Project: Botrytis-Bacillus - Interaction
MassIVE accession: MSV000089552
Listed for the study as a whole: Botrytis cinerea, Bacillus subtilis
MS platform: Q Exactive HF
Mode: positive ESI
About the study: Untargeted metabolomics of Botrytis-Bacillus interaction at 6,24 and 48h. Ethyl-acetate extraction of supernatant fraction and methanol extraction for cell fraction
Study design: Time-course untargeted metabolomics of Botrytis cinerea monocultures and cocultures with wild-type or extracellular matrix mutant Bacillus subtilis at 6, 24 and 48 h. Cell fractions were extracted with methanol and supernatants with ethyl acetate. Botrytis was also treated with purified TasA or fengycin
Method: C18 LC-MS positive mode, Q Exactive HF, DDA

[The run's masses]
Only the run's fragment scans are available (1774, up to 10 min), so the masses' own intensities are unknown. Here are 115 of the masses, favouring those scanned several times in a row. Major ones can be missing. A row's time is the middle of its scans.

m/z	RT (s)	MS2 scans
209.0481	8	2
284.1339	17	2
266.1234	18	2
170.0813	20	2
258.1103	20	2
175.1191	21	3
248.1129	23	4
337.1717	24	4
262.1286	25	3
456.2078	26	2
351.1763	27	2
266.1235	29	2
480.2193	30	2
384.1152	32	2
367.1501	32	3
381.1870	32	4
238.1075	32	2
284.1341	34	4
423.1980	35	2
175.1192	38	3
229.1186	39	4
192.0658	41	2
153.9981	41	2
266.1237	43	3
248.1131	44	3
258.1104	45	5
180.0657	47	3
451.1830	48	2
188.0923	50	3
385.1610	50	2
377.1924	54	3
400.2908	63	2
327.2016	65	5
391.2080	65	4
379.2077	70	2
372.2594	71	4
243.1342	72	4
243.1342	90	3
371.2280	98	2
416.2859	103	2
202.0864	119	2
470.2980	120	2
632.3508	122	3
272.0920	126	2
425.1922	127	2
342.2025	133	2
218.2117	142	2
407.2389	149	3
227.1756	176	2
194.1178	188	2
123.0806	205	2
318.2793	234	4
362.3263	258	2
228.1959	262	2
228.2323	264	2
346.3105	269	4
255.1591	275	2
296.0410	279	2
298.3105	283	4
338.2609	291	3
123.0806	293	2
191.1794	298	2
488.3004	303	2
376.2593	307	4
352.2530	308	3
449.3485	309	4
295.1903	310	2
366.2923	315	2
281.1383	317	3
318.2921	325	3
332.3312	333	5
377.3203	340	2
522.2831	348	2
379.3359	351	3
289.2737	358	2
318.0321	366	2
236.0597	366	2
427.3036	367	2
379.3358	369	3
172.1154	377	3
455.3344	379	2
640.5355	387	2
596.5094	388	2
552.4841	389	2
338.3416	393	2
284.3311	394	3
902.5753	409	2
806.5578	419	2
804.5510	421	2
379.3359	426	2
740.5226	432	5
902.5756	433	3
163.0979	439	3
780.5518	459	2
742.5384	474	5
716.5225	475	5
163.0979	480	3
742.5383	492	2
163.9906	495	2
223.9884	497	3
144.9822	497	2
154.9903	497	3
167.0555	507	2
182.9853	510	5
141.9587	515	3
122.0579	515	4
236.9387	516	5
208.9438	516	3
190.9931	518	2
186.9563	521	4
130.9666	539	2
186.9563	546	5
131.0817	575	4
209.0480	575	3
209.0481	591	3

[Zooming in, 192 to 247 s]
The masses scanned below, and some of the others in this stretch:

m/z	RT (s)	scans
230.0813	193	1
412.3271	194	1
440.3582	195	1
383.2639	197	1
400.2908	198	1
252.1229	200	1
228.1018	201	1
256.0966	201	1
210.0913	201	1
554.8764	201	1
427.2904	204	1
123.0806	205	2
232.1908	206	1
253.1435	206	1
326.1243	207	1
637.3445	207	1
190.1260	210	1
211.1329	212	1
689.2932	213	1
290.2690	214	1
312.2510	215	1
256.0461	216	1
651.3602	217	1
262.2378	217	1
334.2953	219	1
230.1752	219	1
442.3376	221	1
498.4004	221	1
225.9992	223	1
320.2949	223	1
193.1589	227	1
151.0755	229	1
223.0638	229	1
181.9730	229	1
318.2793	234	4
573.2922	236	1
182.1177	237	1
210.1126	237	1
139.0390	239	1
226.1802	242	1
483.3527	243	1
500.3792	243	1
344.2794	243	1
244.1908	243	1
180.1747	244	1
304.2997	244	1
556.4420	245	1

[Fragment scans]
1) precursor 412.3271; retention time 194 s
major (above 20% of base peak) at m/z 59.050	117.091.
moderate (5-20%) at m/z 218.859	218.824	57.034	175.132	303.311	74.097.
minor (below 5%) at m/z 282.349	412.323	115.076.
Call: C20H46NO7+; most likely C20H42O7 as [M+NH4]+. No structure assigned. (p = 0.96). Likely class: Organooxygen compounds.
Peaks:
57.034 = C3H5O+
59.050 = C3H7O+
117.091 = C6H13O2+
412.323 = precursor
Ranked candidates for C20H42O7 [M+NH4]+:
CCOC(C)COC(C)COC(C)COC(C)COC(C)COC(C)CO (0.24)
CCOCC(C)OCC(C)OCC(C)OCC(C)OCC(C)OCC(C)O (0.20)
other (0.56)

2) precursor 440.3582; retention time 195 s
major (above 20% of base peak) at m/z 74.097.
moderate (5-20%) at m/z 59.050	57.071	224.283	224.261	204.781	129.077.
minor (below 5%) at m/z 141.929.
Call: Low-mass fragments fit 74.097 C4H12N+, 57.071 C4H9+.

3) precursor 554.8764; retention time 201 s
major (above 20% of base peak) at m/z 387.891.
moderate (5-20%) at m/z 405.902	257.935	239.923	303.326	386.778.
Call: Reads as inorganic or metal-containing ion. (p = 0.80)

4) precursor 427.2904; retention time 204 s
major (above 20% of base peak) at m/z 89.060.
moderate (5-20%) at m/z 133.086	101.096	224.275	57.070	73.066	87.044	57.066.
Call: C20H43O9+; most likely C20H42O9 as [M+H]+. No structure assigned. (p = 0.97). Likely class: Organooxygen compounds.
Peaks:
57.070 = C4H9+
73.066 = C4H9O+
87.044 = C4H7O2+
89.060 = C4H9O2+
101.096 = C6H13O+
133.086 = C6H13O3+
Ranked candidates for C20H42O9 [M+H]+:
CCCCOCCOCCOCCOCCOCCOCCOCCOCCO (0.48)
other (0.52)

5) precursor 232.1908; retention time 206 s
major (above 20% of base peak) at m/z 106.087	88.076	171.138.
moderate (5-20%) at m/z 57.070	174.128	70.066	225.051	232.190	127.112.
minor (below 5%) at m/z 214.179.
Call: Likely N,N-bis(2-hydroxyethyl)octanamide, CCCCCCCC(=O)N(CCO)CCO (C12H25NO3, [M+H]+). (p = 0.77). Likely class: Fatty Acyls.
Peaks:
57.070 = C4H9+ (piece *CCCC)
70.066 = C4H8N+
88.076 = C4H10NO+
106.087 = C4H12NO2+ (piece *N(CCO)CCO)
127.112 = C8H15O+ (piece *C(=O)CCCCCCC)
171.138 = C10H19O2+ (C2H7NO lost)
232.190 = precursor
Ranked candidates for C12H25NO3 [M+H]+:
N,N-bis(2-hydroxyethyl)octanamide, CCCCCCCC(=O)N(CCO)CCO (0.77)
other (0.23)

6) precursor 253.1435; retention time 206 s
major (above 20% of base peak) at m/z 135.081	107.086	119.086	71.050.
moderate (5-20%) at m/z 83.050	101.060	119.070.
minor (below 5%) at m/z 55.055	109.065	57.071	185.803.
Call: C14H21O4+; most likely C14H20O4 as [M+H]+. No structure assigned. (p = 0.93). Likely class: Benzene and substituted derivatives.
Peaks:
55.055 = C4H7+
71.050 = C4H7O+
83.050 = C5H7O+
101.060 = C5H9O2+
107.086 = C8H11+
119.070 = C5H11O3+
119.086 = C9H11+
135.081 = C9H11O+
Ranked candidates for C14H20O4 [M+H]+:
Cc1ccc(C2OCC(CO)(CO)CO2)cc1C (0.40)
other (0.60)

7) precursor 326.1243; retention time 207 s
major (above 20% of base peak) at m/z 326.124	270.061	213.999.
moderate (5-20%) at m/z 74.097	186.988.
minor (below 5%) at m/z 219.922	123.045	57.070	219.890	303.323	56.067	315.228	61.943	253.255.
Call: Precursor loses C4H8 to 270.061, C8H13NO5 to 123.045. Low-mass fragments fit 123.045 C7H7O2+, 57.070 C4H9+.

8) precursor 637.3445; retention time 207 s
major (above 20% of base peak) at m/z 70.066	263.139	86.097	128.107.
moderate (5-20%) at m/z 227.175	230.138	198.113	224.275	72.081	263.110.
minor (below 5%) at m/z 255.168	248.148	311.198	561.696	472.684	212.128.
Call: Low-mass fragments fit 128.107 C7H14NO+, 86.097 C5H12N+, 72.081 C4H10N+, 70.066 C4H8N+. Possible markers: 86.097 (leucine or isoleucine immonium), 70.066 (proline immonium).

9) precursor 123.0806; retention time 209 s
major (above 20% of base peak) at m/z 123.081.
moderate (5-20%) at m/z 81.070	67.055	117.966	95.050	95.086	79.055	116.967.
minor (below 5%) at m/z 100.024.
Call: C8H11O+; most likely C8H10O as [M+H]+. No structure assigned. (p = 0.89).
Peaks:
67.055 = C5H7+ (C3H4O lost)
79.055 = C6H7+ (C2H4O lost)
81.070 = C6H9+ (C2H2O lost)
95.050 = C6H7O+ (C2H4 lost)
95.086 = C7H11+ (CO lost)
123.081 = precursor
Ranked candidates for C8H10O [M+H]+:
4-Ethylphenol, CCc1ccc(O)cc1 (0.08)
2-Ethylphenol, CCc1ccccc1O (0.05)
3-Ethylphenol, CCc1cccc(O)c1 (0.05)
other (0.82)

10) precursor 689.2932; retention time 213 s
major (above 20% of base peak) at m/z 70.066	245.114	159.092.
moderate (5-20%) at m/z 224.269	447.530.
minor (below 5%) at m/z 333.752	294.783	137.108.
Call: C35H41N6O9+; most likely C35H40N6O9 as [M+H]+. No structure assigned. (p = 0.86).
Peaks:
70.066 = C4H8N+
137.108 = C8H13N2+
159.092 = C10H11N2+
245.114 = C10H17N2O5+

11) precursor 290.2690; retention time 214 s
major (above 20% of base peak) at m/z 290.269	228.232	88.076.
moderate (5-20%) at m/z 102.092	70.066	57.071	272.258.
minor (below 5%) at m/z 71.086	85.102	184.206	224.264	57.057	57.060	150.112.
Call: Tentatively 2-[decyl-[2-(2-hydroxyethoxy)ethyl]amino]ethanol, CCCCCCCCCCN(CCO)CCOCCO or a related isomer (C16H35NO3, [M+H]+). (p = 0.69). Likely class: Organonitrogen compounds.
Peaks:
57.071 = C4H9+
70.066 = C4H8N+
88.076 = C4H10NO+
102.092 = C5H12NO+
228.232 = C14H30NO+ (C2H6O2 lost)
290.269 = precursor

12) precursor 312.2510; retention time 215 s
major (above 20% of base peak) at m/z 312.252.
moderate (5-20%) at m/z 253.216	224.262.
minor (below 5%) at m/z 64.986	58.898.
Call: Elutes with scan 11, and together they fit one molecule, C16H35NO3, as [M+H]+ there and [M+Na]+ here. So this ion is probably C16H35NNaO3+.

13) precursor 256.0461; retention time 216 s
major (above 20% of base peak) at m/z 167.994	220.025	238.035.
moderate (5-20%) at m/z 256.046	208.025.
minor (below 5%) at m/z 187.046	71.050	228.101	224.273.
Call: C11H14NO2S2+; most likely C11H13NO2S2 as [M+H]+. No structure assigned. (p = 0.97).
Peaks:
167.994 = C7H6NS2+ (C4H8O2 lost)
208.025 = C10H10NS2+ (CH4O2 lost)
220.025 = C11H10NS2+ (2 H2O lost)
238.035 = C11H12NOS2+ (H2O lost)
256.046 = precursor
Ranked candidates for C11H13NO2S2 [M+H]+:
CC(O)(CO)CSc1nc2ccccc2s1 (in silico) (0.15)
CC(CO)(CO)N=c1ssc2ccccc12 (0.14)
CC(CO)(CO)n1sc2ccccc2c1=S (0.09)
other (0.62)

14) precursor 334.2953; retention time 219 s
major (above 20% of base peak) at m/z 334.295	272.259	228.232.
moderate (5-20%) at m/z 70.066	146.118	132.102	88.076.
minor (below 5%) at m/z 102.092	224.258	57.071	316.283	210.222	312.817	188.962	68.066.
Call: Composition C18H40NO4+; not identified further. (p = 0.97).
Peaks:
57.071 = C4H9+
70.066 = C4H8N+
88.076 = C4H10NO+
102.092 = C5H12NO+
132.102 = C6H14NO2+
146.118 = C7H16NO2+
228.232 = C14H30NO+
272.259 = C16H34NO2+ (C2H6O2 lost)
334.295 = precursor

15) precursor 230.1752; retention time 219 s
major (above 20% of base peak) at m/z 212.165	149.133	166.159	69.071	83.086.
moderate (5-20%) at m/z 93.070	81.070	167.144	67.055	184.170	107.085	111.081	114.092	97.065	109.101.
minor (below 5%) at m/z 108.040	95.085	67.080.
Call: C12H24NO3+; most likely C12H23NO3 as [M+H]+. No structure assigned. (p = 0.96). Likely class: Fatty Acyls.
Peaks:
67.055 = C5H7+
69.071 = C5H9+
81.070 = C6H9+
83.086 = C6H11+
93.070 = C7H9+
95.085 = C7H11+
97.065 = C6H9O+
107.085 = C8H11+
109.101 = C8H13+
111.081 = C7H11O+
114.092 = C6H12NO+
149.133 = C11H17+
166.159 = C11H20N+ (CH2O2 + H2O lost)
167.144 = C11H19O+ (CH5NO2 lost)
184.170 = C11H22NO+ (CH2O2 lost)
212.165 = C12H22NO2+ (H2O lost)
Ranked candidates for C12H23NO3 [M+H]+:
12-amino-12-oxododecanoic acid, NC(=O)CCCCCCCCCCC(=O)O (in silico) (0.21)
other (0.79)

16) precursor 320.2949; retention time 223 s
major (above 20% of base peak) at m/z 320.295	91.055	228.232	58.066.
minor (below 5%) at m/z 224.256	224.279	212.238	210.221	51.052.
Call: C21H38NO+; most likely C21H38NO as [M]+. No structure assigned. (p = 0.94). Likely class: Benzene and substituted derivatives.
Peaks:
58.066 = C3H8N+
91.055 = C7H7+
228.232 = C14H30NO+ (C7H8 lost)
320.295 = precursor
Ranked candidates for C21H38NO [M]+:
benzyl-(12-hydroxydodecyl)-dimethylazanium, C[N+](C)(CCCCCCCCCCCCO)Cc1ccccc1 (0.48)
benzyl-(2-hydroxydodecyl)-dimethylazanium, CCCCCCCCCCC(O)C[N+](C)(C)Cc1ccccc1 (0.12)
benzyl-(11-hydroxydodecyl)-dimethylazanium, CC(O)CCCCCCCCCC[N+](C)(C)Cc1ccccc1 (0.10)
other (0.30)

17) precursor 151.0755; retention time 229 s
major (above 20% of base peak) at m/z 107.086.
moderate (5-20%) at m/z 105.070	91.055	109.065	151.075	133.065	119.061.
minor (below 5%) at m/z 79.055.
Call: C9H11O2+; most likely C9H10O2 as [M+H]+. No structure assigned. (p = 0.99). Likely class: Benzene and substituted derivatives.
Peaks:
79.055 = C6H7+ (C3H4O2 lost)
91.055 = C7H7+ (C2H4O2 lost)
105.070 = C8H9+ (CH2O2 lost)
107.086 = C8H11+ (CO2 lost)
109.065 = C7H9O+ (C2H2O lost)
133.065 = C9H9O+ (H2O lost)
151.075 = precursor
Ranked candidates for C9H10O2 [M+H]+:
3,4-Dimethylbenzoic acid, Cc1ccc(C(=O)O)cc1C (0.23)
Hydrocinnamic acid, O=C(O)CCc1ccccc1 (0.09)
3,5-dimethylbenzoic acid, Cc1cc(C)cc(C(=O)O)c1 (0.08)
2,3-dimethylbenzoic acid, Cc1cccc(C(=O)O)c1C (0.07)
2,4-dimethylbenzoic acid, Cc1ccc(C(=O)O)c(C)c1 (0.05)
other (0.48)

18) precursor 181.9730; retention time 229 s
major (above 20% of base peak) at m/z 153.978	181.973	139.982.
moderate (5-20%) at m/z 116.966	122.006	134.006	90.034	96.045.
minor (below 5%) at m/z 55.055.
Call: C7H4NOS2+; most likely C7H3NOS2 as [M+H]+. No structure assigned. (p = 0.75).
Peaks:
90.034 = C6H4N+ (COS2 lost)
122.006 = C6H4NS+ (COS lost)
134.006 = C7H4NS+ (OS lost)
153.978 = C6H4NS2+ (CO lost)
181.973 = precursor

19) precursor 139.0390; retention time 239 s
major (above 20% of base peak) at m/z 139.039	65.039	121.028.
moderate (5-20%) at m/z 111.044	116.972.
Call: C7H7O3+; most likely C7H6O3 as [M+H]+. No structure assigned. (p = 0.96).
Peaks:
65.039 = C5H5+ (C2H2O3 lost)
111.044 = C6H7O2+ (CO lost)
121.028 = C7H5O2+ (H2O lost)
139.039 = precursor
Ranked candidates for C7H6O3 [M+H]+:
Salicylic acid, O=C(O)c1ccccc1O (0.34)
2,4-Dihydroxybenzaldehyde, O=Cc1ccc(O)cc1O (0.10)
2,5-Dihydroxybenzaldehyde, O=Cc1cc(O)ccc1O (0.08)
other (0.48)

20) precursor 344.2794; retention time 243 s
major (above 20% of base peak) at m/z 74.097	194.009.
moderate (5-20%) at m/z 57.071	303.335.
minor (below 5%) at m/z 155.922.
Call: Composition C19H38NO4+; not identified further. (p = 0.95).
Peaks:
57.071 = C4H9+
74.097 = C4H12N+

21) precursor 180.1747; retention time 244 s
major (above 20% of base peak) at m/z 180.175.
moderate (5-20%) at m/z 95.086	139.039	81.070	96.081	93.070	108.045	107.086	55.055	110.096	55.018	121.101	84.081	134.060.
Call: Composition C12H22N+; not identified further. Possibly formed in the source. (p = 0.99).
Peaks:
55.055 = C4H7+
81.070 = C6H9+ (C6H13N lost)
84.081 = C5H10N+ (C7H12 lost)
93.070 = C7H9+ (C5H13N lost)
95.086 = C7H11+ (C5H11N lost)
96.081 = C6H10N+ (C6H12 lost)
107.086 = C8H11+ (C4H11N lost)
110.096 = C7H12N+ (C5H10 lost)
121.101 = C9H13+ (C3H9N lost)
180.175 = precursor

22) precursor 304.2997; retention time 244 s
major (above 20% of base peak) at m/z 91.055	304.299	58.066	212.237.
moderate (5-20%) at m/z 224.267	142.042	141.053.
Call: Benzododecinium, CCCCCCCCCCCC[N+](C)(C)Cc1ccccc1 or a close isomer (C21H38N, [M]+). (p = 0.96). Likely class: Benzene and substituted derivatives.
Peaks:
58.066 = C3H8N+
91.055 = C7H7+
212.237 = C14H30N+ (C7H8 lost)
304.299 = precursor

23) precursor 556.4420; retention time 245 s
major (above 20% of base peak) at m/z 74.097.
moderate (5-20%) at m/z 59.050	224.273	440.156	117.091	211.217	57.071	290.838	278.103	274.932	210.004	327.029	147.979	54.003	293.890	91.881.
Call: Low-mass fragments fit 117.091 C6H13O2+, 74.097 C4H12N+, 59.050 C3H7O+, 57.071 C4H9+.

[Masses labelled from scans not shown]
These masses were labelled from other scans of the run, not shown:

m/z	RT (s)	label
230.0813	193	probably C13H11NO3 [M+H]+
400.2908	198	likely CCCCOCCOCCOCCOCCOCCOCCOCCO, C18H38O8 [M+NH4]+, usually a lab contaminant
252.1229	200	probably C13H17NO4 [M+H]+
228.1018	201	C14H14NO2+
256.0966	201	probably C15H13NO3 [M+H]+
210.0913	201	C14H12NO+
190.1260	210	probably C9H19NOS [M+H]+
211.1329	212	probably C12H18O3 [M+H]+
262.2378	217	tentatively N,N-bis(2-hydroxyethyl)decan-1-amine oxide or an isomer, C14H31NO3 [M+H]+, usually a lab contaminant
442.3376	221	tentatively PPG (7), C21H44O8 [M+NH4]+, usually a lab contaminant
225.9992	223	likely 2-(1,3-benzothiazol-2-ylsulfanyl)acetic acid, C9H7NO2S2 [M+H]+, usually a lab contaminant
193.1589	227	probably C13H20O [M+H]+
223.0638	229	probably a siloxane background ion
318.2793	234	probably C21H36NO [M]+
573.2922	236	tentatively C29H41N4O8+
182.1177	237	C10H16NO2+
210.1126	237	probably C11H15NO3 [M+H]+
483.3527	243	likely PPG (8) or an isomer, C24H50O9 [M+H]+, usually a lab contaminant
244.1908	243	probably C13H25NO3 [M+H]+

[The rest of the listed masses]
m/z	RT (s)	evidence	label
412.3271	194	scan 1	probably C20H42O7 [M+NH4]+
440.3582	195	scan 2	not assigned
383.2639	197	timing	probably [M+H]+ of the molecule that gives 400.2908 (likely CCCCOCCOCCOCCOCCOCCOCCOCCO), usually a lab contaminant
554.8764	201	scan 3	probably an inorganic or metal-containing ion
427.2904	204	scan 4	probably C20H42O9 [M+H]+, in a PEG-type series, so probably a contaminant
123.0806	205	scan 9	probably C8H10O [M+H]+
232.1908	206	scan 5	likely N,N-bis(2-hydroxyethyl)octanamide, C12H25NO3 [M+H]+, usually a lab contaminant
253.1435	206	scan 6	probably C14H20O4 [M+H]+
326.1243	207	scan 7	not assigned
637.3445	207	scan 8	not assigned
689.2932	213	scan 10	probably C35H40N6O9 [M+H]+
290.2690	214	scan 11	tentatively 2-[decyl-[2-(2-hydroxyethoxy)ethyl]amino]ethanol or an isomer, C16H35NO3 [M+H]+, usually a lab contaminant
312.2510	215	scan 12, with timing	probably [M+Na]+ of the molecule that gives 290.2690 (C16H35NO3), usually a lab contaminant
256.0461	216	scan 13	probably C11H13NO2S2 [M+H]+
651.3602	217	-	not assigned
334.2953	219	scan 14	C18H40NO4+
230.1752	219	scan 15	probably C12H23NO3 [M+H]+
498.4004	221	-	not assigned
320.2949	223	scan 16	probably C21H38NO [M]+
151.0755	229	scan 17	probably C9H10O2 [M+H]+
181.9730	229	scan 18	probably C7H3NOS2 [M+H]+
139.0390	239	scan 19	probably C7H6O3 [M+H]+
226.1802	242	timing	probably [M+H-H2O]+ of the molecule that gives 244.1908 (C13H25NO3)
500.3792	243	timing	probably [M+NH4]+ of the molecule that gives 483.3527 (likely PPG (8) or an isomer), usually a lab contaminant
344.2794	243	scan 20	C19H38NO4+
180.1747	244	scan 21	C12H22N+
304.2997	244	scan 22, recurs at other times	Benzododecinium or an isomer, C21H38N [M]+, usually a lab contaminant (perhaps background, or a peak's tail)
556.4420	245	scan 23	not assigned

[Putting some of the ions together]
- At 198 s, 2 masses probably come from one molecule, likely CCCCOCCOCCOCCOCCOCCOCCOCCO (C18H38O8), usually a lab contaminant: 400.2908 [M+NH4]+ and 383.2639 [M+H]+.
- At 214 s, 2 masses probably come from one molecule, tentatively 2-[decyl-[2-(2-hydroxyethoxy)ethyl]amino]ethanol or an isomer (C16H35NO3), usually a lab contaminant: 290.2690 [M+H]+ and 312.2510 [M+Na]+.
- At 243 s, 2 masses probably come from one molecule, likely PPG (8) or an isomer (C24H50O9), usually a lab contaminant: 483.3527 [M+H]+ and 500.3792 [M+NH4]+.
- At 243 s, 2 masses probably come from one molecule, C13H25NO3: 244.1908 [M+H]+ and 226.1802 [M+H-H2O]+.